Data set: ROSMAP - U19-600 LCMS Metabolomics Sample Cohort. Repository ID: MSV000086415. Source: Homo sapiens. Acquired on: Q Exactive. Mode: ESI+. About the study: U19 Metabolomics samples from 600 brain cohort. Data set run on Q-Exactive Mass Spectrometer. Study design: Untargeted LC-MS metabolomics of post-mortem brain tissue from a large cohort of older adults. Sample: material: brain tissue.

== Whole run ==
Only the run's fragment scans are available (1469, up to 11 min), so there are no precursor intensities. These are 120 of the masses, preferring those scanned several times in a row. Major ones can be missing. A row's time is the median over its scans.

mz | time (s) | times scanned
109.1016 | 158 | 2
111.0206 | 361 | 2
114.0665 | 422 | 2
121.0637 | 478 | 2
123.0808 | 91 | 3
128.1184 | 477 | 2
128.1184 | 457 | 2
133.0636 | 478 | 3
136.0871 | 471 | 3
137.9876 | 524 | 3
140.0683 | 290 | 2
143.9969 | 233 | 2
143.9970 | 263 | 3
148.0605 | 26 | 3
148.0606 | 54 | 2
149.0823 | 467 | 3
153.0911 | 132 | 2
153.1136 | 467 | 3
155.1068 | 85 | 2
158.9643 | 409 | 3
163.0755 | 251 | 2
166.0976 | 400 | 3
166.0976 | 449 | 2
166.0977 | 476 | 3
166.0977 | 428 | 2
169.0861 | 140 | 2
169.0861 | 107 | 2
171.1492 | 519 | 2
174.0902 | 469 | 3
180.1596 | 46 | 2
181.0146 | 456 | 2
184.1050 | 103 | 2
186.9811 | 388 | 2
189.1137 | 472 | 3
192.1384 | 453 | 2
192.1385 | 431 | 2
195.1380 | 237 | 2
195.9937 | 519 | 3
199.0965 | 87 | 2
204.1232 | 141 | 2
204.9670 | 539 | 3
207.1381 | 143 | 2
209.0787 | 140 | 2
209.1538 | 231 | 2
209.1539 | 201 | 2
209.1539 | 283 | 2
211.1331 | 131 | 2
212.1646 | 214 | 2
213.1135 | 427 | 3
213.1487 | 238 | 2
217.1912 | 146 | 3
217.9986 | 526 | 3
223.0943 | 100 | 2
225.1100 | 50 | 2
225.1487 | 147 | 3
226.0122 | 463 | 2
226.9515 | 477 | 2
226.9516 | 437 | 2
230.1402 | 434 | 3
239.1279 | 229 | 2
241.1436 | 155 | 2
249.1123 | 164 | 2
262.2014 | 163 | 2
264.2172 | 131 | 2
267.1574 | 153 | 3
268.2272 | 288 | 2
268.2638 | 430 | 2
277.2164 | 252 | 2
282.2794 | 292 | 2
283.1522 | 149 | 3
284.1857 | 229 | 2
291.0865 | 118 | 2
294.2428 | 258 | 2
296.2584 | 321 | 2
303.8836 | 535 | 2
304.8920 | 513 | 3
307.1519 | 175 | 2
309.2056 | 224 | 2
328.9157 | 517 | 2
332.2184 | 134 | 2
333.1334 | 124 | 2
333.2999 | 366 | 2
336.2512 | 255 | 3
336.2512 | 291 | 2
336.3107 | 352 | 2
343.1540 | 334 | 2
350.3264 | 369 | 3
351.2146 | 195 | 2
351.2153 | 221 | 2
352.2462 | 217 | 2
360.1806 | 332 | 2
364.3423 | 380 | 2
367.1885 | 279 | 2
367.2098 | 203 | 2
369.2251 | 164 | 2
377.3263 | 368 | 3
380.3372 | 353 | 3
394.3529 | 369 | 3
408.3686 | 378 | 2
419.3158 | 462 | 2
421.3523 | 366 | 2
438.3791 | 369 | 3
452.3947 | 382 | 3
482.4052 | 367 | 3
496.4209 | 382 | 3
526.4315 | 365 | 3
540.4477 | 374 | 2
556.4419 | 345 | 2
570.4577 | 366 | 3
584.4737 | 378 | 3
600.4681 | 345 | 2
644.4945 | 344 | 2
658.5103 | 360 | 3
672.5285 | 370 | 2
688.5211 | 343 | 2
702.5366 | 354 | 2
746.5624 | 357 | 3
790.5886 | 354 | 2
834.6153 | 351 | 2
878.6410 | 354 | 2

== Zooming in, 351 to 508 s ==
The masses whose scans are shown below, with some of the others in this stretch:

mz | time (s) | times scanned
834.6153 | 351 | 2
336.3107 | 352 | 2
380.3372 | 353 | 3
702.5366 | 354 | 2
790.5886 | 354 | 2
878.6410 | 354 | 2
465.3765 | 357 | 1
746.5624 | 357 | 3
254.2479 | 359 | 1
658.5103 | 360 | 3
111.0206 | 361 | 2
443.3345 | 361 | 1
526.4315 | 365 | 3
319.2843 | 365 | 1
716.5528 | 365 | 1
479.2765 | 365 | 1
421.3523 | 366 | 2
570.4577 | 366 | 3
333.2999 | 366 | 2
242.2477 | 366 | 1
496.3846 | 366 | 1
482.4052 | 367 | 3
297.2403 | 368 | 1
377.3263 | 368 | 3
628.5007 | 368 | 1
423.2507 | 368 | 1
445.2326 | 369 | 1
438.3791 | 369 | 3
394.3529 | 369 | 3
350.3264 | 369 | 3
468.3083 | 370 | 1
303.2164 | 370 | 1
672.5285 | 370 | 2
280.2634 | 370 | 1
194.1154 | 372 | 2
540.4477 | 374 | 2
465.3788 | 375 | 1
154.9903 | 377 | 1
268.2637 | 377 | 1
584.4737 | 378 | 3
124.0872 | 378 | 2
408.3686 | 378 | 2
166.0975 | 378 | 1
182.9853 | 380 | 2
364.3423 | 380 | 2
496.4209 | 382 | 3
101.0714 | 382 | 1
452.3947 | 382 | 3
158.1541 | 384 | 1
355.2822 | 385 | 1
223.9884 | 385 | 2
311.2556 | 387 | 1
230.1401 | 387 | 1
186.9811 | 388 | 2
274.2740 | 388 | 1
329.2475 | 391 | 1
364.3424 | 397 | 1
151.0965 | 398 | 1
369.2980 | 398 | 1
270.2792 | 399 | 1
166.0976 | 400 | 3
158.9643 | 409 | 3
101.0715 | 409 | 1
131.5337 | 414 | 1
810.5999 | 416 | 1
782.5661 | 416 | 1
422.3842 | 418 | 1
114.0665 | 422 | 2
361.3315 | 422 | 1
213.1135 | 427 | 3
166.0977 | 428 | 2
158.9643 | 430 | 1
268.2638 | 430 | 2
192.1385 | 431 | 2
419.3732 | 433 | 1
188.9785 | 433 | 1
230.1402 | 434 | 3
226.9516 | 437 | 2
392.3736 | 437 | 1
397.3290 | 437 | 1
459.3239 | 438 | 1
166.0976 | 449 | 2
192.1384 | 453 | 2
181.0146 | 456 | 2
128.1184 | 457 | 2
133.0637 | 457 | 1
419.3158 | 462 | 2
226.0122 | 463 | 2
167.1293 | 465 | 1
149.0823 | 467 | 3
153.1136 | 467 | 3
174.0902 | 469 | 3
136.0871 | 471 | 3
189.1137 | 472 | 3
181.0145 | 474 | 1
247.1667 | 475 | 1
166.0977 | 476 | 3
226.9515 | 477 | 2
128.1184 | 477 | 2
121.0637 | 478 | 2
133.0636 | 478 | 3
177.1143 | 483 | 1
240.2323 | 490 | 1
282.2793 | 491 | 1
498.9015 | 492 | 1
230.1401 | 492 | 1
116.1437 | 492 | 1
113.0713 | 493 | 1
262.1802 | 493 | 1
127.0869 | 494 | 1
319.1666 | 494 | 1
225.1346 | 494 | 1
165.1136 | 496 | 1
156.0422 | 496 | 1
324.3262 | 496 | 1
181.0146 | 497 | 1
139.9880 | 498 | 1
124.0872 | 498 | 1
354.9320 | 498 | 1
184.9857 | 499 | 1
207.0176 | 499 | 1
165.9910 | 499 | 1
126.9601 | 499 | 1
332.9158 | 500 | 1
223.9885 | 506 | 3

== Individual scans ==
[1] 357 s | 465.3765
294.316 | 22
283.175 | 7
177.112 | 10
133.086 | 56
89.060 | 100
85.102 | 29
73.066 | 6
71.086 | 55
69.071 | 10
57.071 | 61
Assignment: Fragments with one fitting formula: 133.086 C6H13O3+, 89.060 C4H9O2+, 85.102 C6H13+. No confident formula. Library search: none.

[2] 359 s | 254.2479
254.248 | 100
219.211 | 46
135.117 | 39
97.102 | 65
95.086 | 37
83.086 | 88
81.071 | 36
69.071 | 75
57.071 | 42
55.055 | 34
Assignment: Ion C16H32NO+, likely [M+H]+ of C16H31NO; structure open.
Fragment ions:
m/z 254.248 precursor
m/z 219.211 C16H27+ (H2O + NH3 lost)
m/z 135.117 C10H15+
m/z 97.102 C7H13+
m/z 95.086 C7H11+
m/z 83.086 C6H11+
m/z 81.071 C6H9+
m/z 69.071 C5H9+
m/z 57.071 C4H9+
m/z 55.055 C4H7+

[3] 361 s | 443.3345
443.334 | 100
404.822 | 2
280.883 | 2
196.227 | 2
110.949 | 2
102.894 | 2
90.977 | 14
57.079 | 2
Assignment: Ion formula probably C23H48NaO6+. Another ion of the same compound would help confirm this.

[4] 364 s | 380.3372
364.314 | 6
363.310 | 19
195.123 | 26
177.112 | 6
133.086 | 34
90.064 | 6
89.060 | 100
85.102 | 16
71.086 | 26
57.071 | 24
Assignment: Likely 3,6,9,12-Tetraoxatetracosan-1-ol, CCCCCCCCCCCCOCCOCCOCCOCCO or a close isomer (C20H42O5, [M+NH4]+).
Fragment ions:
m/z 363.310 C20H43O5+ (NH3 lost)
m/z 195.123 C8H19O5+
m/z 85.102 C6H13+
m/z 71.086 C5H11+
m/z 57.071 C4H9+

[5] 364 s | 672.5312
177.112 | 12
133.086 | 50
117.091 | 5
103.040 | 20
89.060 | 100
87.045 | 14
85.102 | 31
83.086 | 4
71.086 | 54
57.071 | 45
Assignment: Fragments with one fitting formula: 133.086 C6H13O3+, 117.091 C6H13O2+, 103.040 C4H7O3+, 89.060 C4H9O2+, 87.045 C4H7O2+, 85.102 C6H13+. No confident formula. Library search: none.

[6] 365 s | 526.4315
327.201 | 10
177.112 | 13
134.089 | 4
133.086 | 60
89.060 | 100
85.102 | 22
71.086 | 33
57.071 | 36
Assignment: Tentatively CCCCCCCCCCCCCOCCOCCOCCOCCOCCOCCOCCO or a related isomer (C27H56O8, [M+NH4]+).
Fragment ions:
m/z 327.201 C14H31O8+
m/z 85.102 C6H13+
m/z 71.086 C5H11+
m/z 57.071 C4H9+

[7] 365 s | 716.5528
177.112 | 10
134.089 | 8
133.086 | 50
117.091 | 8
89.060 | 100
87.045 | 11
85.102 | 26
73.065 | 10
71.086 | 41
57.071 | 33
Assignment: Tentatively CCCCCCCCCCCCCCOCCOCCOCCOCCOCCOCCOCCOCCOCCOCCOCCO or a related isomer (C36H74O12, [M+NH4]+).
Fragment ions:
m/z 177.112 C8H17O4+
m/z 133.086 C6H13O3+
m/z 117.091 C6H13O2+
m/z 89.060 C4H9O2+
m/z 87.045 C4H7O2+
m/z 85.102 C6H13+
m/z 73.065 C4H9O+
m/z 71.086 C5H11+
m/z 57.071 C4H9+

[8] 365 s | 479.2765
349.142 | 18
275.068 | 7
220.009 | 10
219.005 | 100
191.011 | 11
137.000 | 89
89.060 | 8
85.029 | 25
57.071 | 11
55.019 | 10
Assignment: Fragments with one fitting formula: 89.060 C4H9O2+, 85.029 C4H5O2+. No confident formula. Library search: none.

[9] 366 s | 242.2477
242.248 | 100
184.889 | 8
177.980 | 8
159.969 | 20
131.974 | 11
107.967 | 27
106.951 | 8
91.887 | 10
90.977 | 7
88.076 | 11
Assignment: Composition C15H32NO+; not identified further. This scan alone may not settle the call.

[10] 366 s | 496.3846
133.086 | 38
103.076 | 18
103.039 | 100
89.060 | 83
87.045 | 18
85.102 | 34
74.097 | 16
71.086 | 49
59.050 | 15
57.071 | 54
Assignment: Tentatively CCCCCCCCCCCCCOCCOCCOCCOCCOCCOCC(=O)O or a related isomer (C25H50O8, [M+NH4]+).
Fragment ions:
m/z 133.086 C6H13O3+
m/z 103.076 C5H11O2+
m/z 103.039 C4H7O3+
m/z 89.060 C4H9O2+
m/z 87.045 C4H7O2+
m/z 85.102 C6H13+
m/z 71.086 C5H11+
m/z 59.050 C3H7O+
m/z 57.071 C4H9+

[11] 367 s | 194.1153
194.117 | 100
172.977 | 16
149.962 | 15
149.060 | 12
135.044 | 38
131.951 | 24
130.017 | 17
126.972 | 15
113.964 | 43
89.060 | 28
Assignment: Likely inorganic or metal-containing ion. This scan alone may not settle the call.

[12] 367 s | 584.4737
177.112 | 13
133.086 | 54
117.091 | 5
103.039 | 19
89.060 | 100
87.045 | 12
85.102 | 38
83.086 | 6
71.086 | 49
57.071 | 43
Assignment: Tentatively CCCCCCCCCCCCCCOCCOCCOCCOCCOCCOCCOCCOCCO or a related isomer (C30H62O9, [M+NH4]+).
Fragment ions:
m/z 177.112 C8H17O4+
m/z 133.086 C6H13O3+
m/z 117.091 C6H13O2+
m/z 103.039 C4H7O3+
m/z 89.060 C4H9O2+
m/z 87.045 C4H7O2+
m/z 85.102 C6H13+
m/z 83.086 C6H11+
m/z 71.086 C5H11+
m/z 57.071 C4H9+

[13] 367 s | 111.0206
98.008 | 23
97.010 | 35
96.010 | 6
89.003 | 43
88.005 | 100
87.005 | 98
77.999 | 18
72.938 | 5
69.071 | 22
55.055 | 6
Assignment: Ion formula probably C2H8O3P+. This scan alone may not settle the call. Much of the strong signal is not assigned to this ion.

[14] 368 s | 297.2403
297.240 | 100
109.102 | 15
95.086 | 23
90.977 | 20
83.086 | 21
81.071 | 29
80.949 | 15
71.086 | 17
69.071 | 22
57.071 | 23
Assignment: Likely 2-(2-dodecoxyethoxy)ethanol, CCCCCCCCCCCCOCCOCCO or a close isomer (C16H34O3, [M+Na]+). Another ion of the same compound would help confirm this.
Fragment ions:
m/z 297.240 precursor
m/z 109.102 C8H13+
m/z 95.086 C7H11+
m/z 83.086 C6H11+
m/z 81.071 C6H9+
m/z 71.086 C5H11+
m/z 69.071 C5H9+
m/z 57.071 C4H9+

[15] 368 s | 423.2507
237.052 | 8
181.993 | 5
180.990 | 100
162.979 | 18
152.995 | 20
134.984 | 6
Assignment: Tentatively dibutyl 2-dibutoxyphosphorylbutanedioate, CCCCOC(=O)CC(C(=O)OCCCC)P(=O)(OCCCC)OCCCC (C20H39O7P, [M+H]+). Class: Organic phosphonic acids and derivatives.
Fragment ions:
m/z 237.052 C8H14O6P+
m/z 180.990 C4H6O6P+
m/z 162.979 C4H4O5P+
m/z 152.995 C3H6O5P+
m/z 134.984 C3H4O4P+
Structure candidates for C20H39O7P [M+H]+, most likely first:
dibutyl 2-dibutoxyphosphorylbutanedioate, CCCCOC(=O)CC(C(=O)OCCCC)P(=O)(OCCCC)OCCCC, p=0.64
other, p=0.36

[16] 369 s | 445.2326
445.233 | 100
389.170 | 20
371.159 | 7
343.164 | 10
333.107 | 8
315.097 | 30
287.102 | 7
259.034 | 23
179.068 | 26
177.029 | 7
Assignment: Elutes with scan 15, and the two masses fit one molecule, C20H39O7P, as [M+H]+ there and [M+Na]+ here. Tentatively dibutyl 2-dibutoxyphosphorylbutanedioate, CCCCOC(=O)CC(C(=O)OCCCC)P(=O)(OCCCC)OCCCC (C20H39O7P, [M+Na]+).
Fragment ions:
m/z 445.233 precursor
m/z 389.170 C16H31NaO7P+ (C4H8 lost)
m/z 371.159 C16H29NaO6P+ (C4H10O lost)
m/z 343.164 C15H29NaO5P+
m/z 333.107 C12H23NaO7P+
m/z 315.097 C12H21NaO6P+
m/z 287.102 C11H21NaO5P+
m/z 259.034 C8H13NaO6P+
m/z 179.068 C8H12NaO3+
m/z 177.029 C4H11NaO4P+
Structure candidates for C20H39O7P [M+Na]+, most likely first:
dibutyl 2-dibutoxyphosphorylbutanedioate, CCCCOC(=O)CC(C(=O)OCCCC)P(=O)(OCCCC)OCCCC, p=0.54
CC(C)COC(=O)CC(C(=O)OCC(C)C)P(=O)(OCC(C)C)OCC(C)C (in silico), p=0.06
other, p=0.40

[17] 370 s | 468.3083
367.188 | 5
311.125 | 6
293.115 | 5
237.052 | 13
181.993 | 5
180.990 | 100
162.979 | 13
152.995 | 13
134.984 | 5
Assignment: Ion C22H47NO7P+, likely [M+NH4]+ of C22H43O7P; structure open.
Fragment ions:
m/z 311.125 C12H24O7P+
m/z 237.052 C8H14O6P+
m/z 180.990 C4H6O6P+
m/z 162.979 C4H4O5P+
m/z 152.995 C3H6O5P+
m/z 134.984 C3H4O4P+

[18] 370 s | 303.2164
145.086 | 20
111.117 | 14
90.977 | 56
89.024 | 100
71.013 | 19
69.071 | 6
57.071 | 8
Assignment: Tentatively dibutyl 2-butoxybutanedioate, CCCCOC(=O)CC(OCCCC)C(=O)OCCCC (C16H30O5, [M+H]+).
Fragment ions:
m/z 145.086 C7H13O3+
m/z 111.117 C8H15+
m/z 89.024 C3H5O3+
m/z 71.013 C3H3O2+
m/z 69.071 C5H9+
m/z 57.071 C4H9+
Structure candidates for C16H30O5 [M+H]+, most likely first:
dibutyl 2-butoxybutanedioate, CCCCOC(=O)CC(OCCCC)C(=O)OCCCC, p=0.55
bis(2-methylpropyl) 2-(2-methylpropoxy)butanedioate, CC(C)COC(=O)CC(OCC(C)C)C(=O)OCC(C)C, p=0.09
other, p=0.36

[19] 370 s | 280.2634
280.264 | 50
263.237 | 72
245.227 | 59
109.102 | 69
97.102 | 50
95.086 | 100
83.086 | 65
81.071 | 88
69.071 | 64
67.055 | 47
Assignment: A weak lead: FA 18:2 amide, C18H33NO, [M+H]+.
Fragment ions:
m/z 280.264 precursor
m/z 263.237 C18H31O+ (NH3 lost)
m/z 245.227 C18H29+ (H2O + NH3 lost)
m/z 109.102 C8H13+
m/z 97.102 C7H13+
m/z 95.086 C7H11+
m/z 83.086 C6H11+
m/z 81.071 C6H9+
m/z 69.071 C5H9+
m/z 67.055 C5H7+

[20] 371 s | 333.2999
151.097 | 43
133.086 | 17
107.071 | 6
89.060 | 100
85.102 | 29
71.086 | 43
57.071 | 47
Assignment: Tentatively 2-[2-(2-tridecoxyethoxy)ethoxy]ethanol, CCCCCCCCCCCCCOCCOCCOCCO or a related isomer (C19H40O4, [M+H]+).
Fragment ions:
m/z 151.097 C6H15O4+
m/z 107.071 C4H11O3+
m/z 85.102 C6H13+
m/z 71.086 C5H11+
m/z 57.071 C4H9+

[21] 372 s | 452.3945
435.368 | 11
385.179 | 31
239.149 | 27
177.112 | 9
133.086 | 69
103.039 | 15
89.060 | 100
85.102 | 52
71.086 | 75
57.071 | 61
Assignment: Tentatively CCCCCCCCCCCCCCOCCOCCOCCOCCOCCO or a related isomer (C24H50O6, [M+NH4]+). Class: Organooxygen compounds.
Fragment ions:
m/z 239.149 C10H23O6+
m/z 103.039 C4H7O3+
m/z 85.102 C6H13+
m/z 71.086 C5H11+
m/z 57.071 C4H9+

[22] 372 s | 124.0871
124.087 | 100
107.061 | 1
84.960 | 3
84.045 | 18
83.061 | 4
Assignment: Ion formula probably C6H10N3+.

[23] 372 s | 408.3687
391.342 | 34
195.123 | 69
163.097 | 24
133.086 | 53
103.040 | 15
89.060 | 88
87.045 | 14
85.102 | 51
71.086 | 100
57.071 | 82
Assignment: Tentatively 2-[2-[2-(2-tetradecoxyethoxy)ethoxy]ethoxy]ethanol, CCCCCCCCCCCCCCOCCOCCOCCOCCO or a related isomer (C22H46O5, [M+NH4]+).
Fragment ions:
m/z 391.342 C22H47O5+ (NH3 lost)
m/z 195.123 C8H19O5+
m/z 163.097 C7H15O4+
m/z 103.040 C4H7O3+
m/z 87.045 C4H7O2+
m/z 85.102 C6H13+
m/z 71.086 C5H11+
m/z 57.071 C4H9+
Structure candidates for C22H46O5 [M+NH4]+, most likely first:
2-[2-[2-(2-tetradecoxyethoxy)ethoxy]ethoxy]ethanol, CCCCCCCCCCCCCCOCCOCCOCCOCCO, p=0.20
other, p=0.80

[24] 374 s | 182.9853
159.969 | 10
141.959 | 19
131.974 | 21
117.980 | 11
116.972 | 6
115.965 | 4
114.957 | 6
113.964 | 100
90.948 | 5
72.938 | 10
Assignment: Likely inorganic or metal-containing ion.

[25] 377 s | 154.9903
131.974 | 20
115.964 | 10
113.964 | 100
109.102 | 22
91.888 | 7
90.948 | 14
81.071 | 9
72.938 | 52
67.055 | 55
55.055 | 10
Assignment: Likely iron adduct ion: FeC4H7N2O+.

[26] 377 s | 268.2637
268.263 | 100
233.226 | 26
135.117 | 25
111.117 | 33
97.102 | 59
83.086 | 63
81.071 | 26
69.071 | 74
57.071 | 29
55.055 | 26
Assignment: A weak lead: FA 17:1 amide, C17H33NO, [M+H]+.
Fragment ions:
m/z 268.263 precursor
m/z 233.226 C17H29+ (H2O + NH3 lost)
m/z 135.117 C10H15+
m/z 111.117 C8H15+
m/z 97.102 C7H13+
m/z 83.086 C6H11+
m/z 81.071 C6H9+
m/z 69.071 C5H9+
m/z 57.071 C4H9+
m/z 55.055 C4H7+

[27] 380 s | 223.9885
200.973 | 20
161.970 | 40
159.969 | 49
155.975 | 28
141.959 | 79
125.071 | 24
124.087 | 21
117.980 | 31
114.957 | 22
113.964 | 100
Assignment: Likely inorganic or metal-containing ion.

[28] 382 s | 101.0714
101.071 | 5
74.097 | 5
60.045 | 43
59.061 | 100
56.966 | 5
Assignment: Ion formula probably C4H9N2O+.
Fragment ions:
m/z 101.071 precursor
m/z 60.045 C2H6NO+ (C2H3N lost)
m/z 59.061 C2H7N2+ (C2H2O lost)

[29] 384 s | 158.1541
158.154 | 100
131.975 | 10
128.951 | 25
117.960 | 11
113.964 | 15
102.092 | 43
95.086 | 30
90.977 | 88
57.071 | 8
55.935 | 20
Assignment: Ion C9H20NO+, likely [M+H]+ of C9H19NO; structure open.

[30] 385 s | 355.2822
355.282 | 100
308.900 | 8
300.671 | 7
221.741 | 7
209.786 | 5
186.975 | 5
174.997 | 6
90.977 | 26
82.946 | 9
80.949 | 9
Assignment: Composition C19H40NaO4+; not identified further. Another ion of the same compound would help confirm this.

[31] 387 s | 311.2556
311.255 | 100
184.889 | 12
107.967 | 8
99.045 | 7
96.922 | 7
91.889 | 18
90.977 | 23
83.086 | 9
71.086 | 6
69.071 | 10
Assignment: Composition C17H36NaO3+; not identified further. Another ion of the same compound would help confirm this.

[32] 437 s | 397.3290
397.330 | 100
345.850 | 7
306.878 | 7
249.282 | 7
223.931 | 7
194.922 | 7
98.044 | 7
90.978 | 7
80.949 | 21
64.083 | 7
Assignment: Composition C22H46NaO4+; not identified further. Another ion of the same compound would help confirm this.

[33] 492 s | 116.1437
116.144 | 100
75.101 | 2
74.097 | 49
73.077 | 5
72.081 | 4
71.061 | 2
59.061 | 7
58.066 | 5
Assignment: Ion C7H18N+, likely [M+H]+ of C7H17N; structure open.
Fragment ions:
m/z 116.144 precursor
m/z 74.097 C4H12N+ (C3H6 lost)
m/z 72.081 C4H10N+ (C3H8 lost)
m/z 58.066 C3H8N+ (C4H10 lost)

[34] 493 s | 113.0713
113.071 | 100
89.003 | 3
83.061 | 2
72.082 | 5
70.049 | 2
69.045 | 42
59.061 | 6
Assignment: Tentatively OCCn1ccnc1 (C5H8N2O, [M+H]+).
Fragment ions:
m/z 113.071 precursor
m/z 83.061 C4H7N2+ (CH2O lost)
m/z 69.045 C3H5N2+ (C2H4O lost)
m/z 59.061 C2H7N2+ (C3H2O lost)
Structure candidates for C5H8N2O [M+H]+, most likely first:
OCCn1ccnc1, p=0.56
other, p=0.44

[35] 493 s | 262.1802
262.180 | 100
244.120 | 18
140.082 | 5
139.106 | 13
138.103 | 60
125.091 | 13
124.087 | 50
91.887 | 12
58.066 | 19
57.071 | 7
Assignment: Composition C16H24NO2+; not identified further. This scan alone may not settle the call.

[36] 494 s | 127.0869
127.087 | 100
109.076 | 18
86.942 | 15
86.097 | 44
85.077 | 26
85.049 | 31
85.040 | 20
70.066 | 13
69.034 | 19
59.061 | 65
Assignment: Ion C6H11N2O+, likely [M+H]+ of C6H10N2O; structure open.
Fragment ions:
m/z 127.087 precursor
m/z 109.076 C6H9N2+ (H2O lost)
m/z 85.077 C4H9N2+ (C2H2O lost)
m/z 85.040 C3H5N2O+ (C3H6 lost)
m/z 70.066 C4H8N+ (C2H3NO lost)
m/z 69.034 C4H5O+ (C2H6N2 lost)
m/z 59.061 C2H7N2+ (C4H4O lost)

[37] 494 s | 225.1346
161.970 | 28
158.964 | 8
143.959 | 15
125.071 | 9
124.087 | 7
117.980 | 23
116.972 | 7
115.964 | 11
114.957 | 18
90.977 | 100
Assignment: Ion formula probably C10H17N4O2+. Another ion of the same compound would help confirm this. Much of the strong signal is not assigned to this ion.

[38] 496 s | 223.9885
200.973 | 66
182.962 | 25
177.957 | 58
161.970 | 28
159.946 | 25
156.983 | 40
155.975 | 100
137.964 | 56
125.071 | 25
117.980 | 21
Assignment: Likely inorganic or metal-containing ion.

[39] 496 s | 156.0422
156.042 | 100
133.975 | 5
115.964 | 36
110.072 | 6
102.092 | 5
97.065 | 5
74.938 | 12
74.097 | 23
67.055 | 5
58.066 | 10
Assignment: Likely inorganic or metal-containing ion. This scan alone may not settle the call.

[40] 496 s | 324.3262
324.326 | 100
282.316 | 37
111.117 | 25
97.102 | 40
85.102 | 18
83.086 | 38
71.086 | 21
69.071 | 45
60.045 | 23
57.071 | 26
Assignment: Ion formula probably C21H42NO+.
Fragment ions:
m/z 324.326 precursor
m/z 282.316 C19H40N+ (C2H2O lost)
m/z 111.117 C8H15+
m/z 97.102 C7H13+
m/z 85.102 C6H13+
m/z 83.086 C6H11+
m/z 71.086 C5H11+
m/z 69.071 C5H9+
m/z 60.045 C2H6NO+
m/z 57.071 C4H9+
Structure candidates for C21H41NO [M+H]+, most likely first:
CCCCCCCCC=CCCCCCCCCCNC(C)=O (in silico), p=0.11
other, p=0.89

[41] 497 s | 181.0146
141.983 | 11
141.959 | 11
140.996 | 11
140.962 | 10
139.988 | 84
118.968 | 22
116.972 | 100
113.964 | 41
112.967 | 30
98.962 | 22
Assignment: Likely inorganic or metal-containing ion.

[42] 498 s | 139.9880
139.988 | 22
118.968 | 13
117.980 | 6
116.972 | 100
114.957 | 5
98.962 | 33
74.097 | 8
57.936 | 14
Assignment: Likely inorganic or metal-containing ion.

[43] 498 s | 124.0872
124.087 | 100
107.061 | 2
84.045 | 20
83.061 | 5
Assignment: Ion C6H10N3+, likely [M+H]+ of C6H9N3; structure open.

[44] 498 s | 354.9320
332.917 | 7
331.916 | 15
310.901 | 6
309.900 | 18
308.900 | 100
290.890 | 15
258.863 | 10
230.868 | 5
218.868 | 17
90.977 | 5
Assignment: Likely inorganic or metal-containing ion.

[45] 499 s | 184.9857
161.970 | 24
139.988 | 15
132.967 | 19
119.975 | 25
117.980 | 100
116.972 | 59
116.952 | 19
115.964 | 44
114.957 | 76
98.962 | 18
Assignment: Likely inorganic or metal-containing ion.

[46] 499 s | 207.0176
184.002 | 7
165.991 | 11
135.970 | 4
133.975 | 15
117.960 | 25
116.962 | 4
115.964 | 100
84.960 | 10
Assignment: Likely inorganic or metal-containing ion.

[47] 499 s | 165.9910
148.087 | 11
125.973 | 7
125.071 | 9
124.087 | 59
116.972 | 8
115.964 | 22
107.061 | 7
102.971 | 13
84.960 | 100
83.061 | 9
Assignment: Likely inorganic or metal-containing ion. This scan alone may not settle the call.

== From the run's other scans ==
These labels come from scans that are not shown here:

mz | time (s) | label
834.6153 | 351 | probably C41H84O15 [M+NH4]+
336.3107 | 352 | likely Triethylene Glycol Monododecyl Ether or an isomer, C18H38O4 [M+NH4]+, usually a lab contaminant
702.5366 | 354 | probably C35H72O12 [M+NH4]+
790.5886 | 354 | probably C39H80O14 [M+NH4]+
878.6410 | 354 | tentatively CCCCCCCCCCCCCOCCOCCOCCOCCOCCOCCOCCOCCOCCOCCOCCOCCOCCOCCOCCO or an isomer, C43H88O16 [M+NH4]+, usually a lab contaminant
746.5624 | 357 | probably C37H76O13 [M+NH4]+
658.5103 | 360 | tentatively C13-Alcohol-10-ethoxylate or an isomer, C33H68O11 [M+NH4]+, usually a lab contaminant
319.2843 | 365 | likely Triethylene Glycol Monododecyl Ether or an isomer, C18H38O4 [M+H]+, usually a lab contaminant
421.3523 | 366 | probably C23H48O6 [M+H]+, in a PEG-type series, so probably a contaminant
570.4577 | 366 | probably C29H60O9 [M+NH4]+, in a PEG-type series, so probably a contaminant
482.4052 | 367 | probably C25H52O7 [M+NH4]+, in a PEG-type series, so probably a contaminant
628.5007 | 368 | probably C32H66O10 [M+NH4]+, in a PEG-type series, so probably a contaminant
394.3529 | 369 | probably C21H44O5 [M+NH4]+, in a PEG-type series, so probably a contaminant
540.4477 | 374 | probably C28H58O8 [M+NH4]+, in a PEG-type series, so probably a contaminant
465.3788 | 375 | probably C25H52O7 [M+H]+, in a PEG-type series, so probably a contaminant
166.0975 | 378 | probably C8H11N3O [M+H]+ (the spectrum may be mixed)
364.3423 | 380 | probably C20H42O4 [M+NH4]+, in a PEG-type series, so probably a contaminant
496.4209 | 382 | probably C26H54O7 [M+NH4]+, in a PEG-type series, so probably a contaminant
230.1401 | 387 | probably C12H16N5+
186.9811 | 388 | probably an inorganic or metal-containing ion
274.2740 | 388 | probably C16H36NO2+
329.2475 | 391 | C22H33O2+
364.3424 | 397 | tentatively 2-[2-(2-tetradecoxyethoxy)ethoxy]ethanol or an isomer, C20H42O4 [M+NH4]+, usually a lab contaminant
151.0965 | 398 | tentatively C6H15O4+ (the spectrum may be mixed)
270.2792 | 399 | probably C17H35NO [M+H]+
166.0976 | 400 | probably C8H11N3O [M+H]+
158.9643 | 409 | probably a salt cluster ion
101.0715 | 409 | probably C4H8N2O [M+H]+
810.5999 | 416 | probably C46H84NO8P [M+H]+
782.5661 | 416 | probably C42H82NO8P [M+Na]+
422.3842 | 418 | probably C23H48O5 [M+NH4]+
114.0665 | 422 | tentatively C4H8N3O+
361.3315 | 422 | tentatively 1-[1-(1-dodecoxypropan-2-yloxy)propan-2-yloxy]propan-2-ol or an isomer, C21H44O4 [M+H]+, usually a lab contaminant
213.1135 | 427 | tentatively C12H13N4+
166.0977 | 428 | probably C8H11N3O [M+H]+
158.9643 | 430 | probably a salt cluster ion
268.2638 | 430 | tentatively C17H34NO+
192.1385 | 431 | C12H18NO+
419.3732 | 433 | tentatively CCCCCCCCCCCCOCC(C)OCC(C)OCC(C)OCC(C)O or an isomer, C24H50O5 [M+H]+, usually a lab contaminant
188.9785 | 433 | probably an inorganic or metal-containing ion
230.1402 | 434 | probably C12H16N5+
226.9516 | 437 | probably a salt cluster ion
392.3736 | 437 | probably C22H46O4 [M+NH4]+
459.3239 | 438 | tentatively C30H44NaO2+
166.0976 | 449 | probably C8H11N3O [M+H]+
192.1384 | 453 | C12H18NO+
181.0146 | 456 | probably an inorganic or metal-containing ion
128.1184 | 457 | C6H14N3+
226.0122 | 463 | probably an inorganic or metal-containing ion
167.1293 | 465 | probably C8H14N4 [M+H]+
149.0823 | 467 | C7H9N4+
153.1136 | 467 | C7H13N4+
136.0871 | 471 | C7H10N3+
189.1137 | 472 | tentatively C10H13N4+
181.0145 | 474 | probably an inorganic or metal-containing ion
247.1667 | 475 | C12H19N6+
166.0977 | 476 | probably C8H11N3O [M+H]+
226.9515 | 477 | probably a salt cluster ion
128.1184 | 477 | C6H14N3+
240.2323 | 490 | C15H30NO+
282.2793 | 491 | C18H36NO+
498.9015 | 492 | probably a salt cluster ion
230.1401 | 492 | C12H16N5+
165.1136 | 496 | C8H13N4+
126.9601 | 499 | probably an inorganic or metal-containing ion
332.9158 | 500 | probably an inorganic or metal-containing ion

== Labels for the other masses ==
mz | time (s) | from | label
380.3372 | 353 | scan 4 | likely 3,6,9,12-Tetraoxatetracosan-1-ol or an isomer, C20H42O5 [M+NH4]+, usually a lab contaminant
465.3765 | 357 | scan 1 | no label
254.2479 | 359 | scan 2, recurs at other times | probably C16H31NO [M+H]+ (perhaps background, or a peak's tail)
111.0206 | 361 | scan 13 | tentatively C2H8O3P+ (the spectrum may be mixed)
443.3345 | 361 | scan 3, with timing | probably [M+Na]+ of the molecule that gives 421.3523 (C23H48O6), in a PEG-type series, so probably a contaminant
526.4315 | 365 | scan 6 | tentatively CCCCCCCCCCCCCOCCOCCOCCOCCOCCOCCOCCO or an isomer, C27H56O8 [M+NH4]+, usually a lab contaminant
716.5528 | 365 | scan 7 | tentatively CCCCCCCCCCCCCCOCCOCCOCCOCCOCCOCCOCCOCCOCCOCCOCCO or an isomer, C36H74O12 [M+NH4]+, usually a lab contaminant
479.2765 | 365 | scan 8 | no label
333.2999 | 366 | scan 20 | tentatively 2-[2-(2-tridecoxyethoxy)ethoxy]ethanol or an isomer, C19H40O4 [M+H]+, usually a lab contaminant
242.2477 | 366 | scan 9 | probably C15H32NO+
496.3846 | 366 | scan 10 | tentatively CCCCCCCCCCCCCOCCOCCOCCOCCOCCOCC(=O)O or an isomer, C25H50O8 [M+NH4]+, usually a lab contaminant
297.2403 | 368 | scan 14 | likely 2-(2-dodecoxyethoxy)ethanol or an isomer, C16H34O3 [M+Na]+, usually a lab contaminant
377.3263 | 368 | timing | probably [M+H]+ of the molecule that gives 394.3529 (C21H44O5), in a PEG-type series, so probably a contaminant
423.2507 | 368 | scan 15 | tentatively dibutyl 2-dibutoxyphosphorylbutanedioate, C20H39O7P [M+H]+, usually a lab contaminant
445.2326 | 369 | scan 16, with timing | probably [M+Na]+ of the molecule that gives 423.2507 (tentatively dibutyl 2-dibutoxyphosphorylbutanedioate), usually a lab contaminant
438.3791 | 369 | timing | probably [M+NH4]+ of the molecule that gives 421.3523 (C23H48O6), in a PEG-type series, so probably a contaminant
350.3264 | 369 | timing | probably [M+NH4]+ of the molecule that gives 333.2999 (tentatively 2-[2-(2-tridecoxyethoxy)ethoxy]ethanol or an isomer), usually a lab contaminant
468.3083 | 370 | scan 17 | probably C22H43O7P [M+NH4]+
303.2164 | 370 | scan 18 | tentatively dibutyl 2-butoxybutanedioate, C16H30O5 [M+H]+, usually a lab contaminant
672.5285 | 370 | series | likely a PEG-type polymer or detergent, in a series with steps of C2H4O
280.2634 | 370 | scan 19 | tentatively FA 18:2 amide, C18H33NO [M+H]+
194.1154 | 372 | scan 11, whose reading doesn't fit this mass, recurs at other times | no label (perhaps background, or a peak's tail)
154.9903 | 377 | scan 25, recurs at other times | probably an iron adduct ion (perhaps background, or a peak's tail)
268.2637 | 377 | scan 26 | tentatively FA 17:1 amide, C17H33NO [M+H]+
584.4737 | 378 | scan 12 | tentatively CCCCCCCCCCCCCCOCCOCCOCCOCCOCCOCCOCCOCCO or an isomer, C30H62O9 [M+NH4]+, usually a lab contaminant
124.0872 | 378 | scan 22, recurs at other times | tentatively C6H10N3+ (perhaps background, or a peak's tail)
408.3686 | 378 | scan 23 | tentatively 2-[2-[2-(2-tetradecoxyethoxy)ethoxy]ethoxy]ethanol or an isomer, C22H46O5 [M+NH4]+, usually a lab contaminant
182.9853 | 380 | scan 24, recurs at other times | probably an inorganic or metal-containing ion (perhaps background, or a peak's tail)
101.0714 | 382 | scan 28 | tentatively C4H9N2O+
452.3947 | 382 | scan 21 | tentatively CCCCCCCCCCCCCCOCCOCCOCCOCCOCCO or an isomer, C24H50O6 [M+NH4]+, usually a lab contaminant
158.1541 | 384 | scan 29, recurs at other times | probably C9H19NO [M+H]+ (perhaps background, or a peak's tail)
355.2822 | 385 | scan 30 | probably C19H40NaO4+
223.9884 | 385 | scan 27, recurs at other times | probably an inorganic or metal-containing ion (perhaps background, or a peak's tail)
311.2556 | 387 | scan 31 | probably C17H36NaO3+
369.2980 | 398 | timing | probably [M+Na]+ of the molecule that gives 364.3424 (tentatively 2-[2-(2-tetradecoxyethoxy)ethoxy]ethanol or an isomer), usually a lab contaminant
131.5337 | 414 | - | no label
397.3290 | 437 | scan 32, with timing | probably [M+Na]+ of the molecule that gives 392.3736 (C22H46O4)
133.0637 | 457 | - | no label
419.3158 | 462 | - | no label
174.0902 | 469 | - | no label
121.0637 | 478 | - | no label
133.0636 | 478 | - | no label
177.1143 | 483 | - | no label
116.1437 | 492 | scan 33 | probably C7H17N [M+H]+
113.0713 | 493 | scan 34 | tentatively OCCn1ccnc1, C5H8N2O [M+H]+
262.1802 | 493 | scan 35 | probably C16H24NO2+
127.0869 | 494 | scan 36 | probably C6H10N2O [M+H]+
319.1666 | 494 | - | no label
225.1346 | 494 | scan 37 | tentatively C10H17N4O2+ (the spectrum may be mixed)
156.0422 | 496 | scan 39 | probably an inorganic or metal-containing ion
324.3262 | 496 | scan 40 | tentatively C21H42NO+
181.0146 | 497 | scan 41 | probably an inorganic or metal-containing ion
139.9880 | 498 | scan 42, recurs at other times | probably an inorganic or metal-containing ion (perhaps background, or a peak's tail)
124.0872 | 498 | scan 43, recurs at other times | probably C6H9N3 [M+H]+ (perhaps background, or a peak's tail)
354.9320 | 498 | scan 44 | probably an inorganic or metal-containing ion
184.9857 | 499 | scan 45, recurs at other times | probably an inorganic or metal-containing ion (perhaps background, or a peak's tail)
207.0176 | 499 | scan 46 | probably an inorganic or metal-containing ion
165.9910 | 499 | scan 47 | probably an inorganic or metal-containing ion
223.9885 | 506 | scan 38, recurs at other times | probably an inorganic or metal-containing ion (perhaps background, or a peak's tail)

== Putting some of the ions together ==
- At 366 s, 3 masses probably come from one molecule, C23H48O6, in a PEG-type series, so probably a contaminant: 421.3523 [M+H]+, 443.3345 [M+Na]+ and 438.3791 [M+NH4]+.
- At 366 s, 2 masses probably come from one molecule, tentatively 2-[2-(2-tridecoxyethoxy)ethoxy]ethanol or an isomer (C19H40O4), usually a lab contaminant: 333.2999 [M+H]+ and 350.3264 [M+NH4]+.
- At 368 s, 2 masses probably come from one molecule, tentatively dibutyl 2-dibutoxyphosphorylbutanedioate (C20H39O7P), usually a lab contaminant: 423.2507 [M+H]+ and 445.2326 [M+Na]+.
- At 369 s, 2 masses probably come from one molecule, C21H44O5, in a PEG-type series, so probably a contaminant: 394.3529 [M+NH4]+ and 377.3263 [M+H]+.
- At 397 s, 2 masses probably come from one molecule, tentatively 2-[2-(2-tetradecoxyethoxy)ethoxy]ethanol or an isomer (C20H42O4), usually a lab contaminant: 364.3424 [M+NH4]+ and 369.2980 [M+Na]+.
- At 437 s, 2 masses probably come from one molecule, C22H46O4: 392.3736 [M+NH4]+ and 397.3290 [M+Na]+.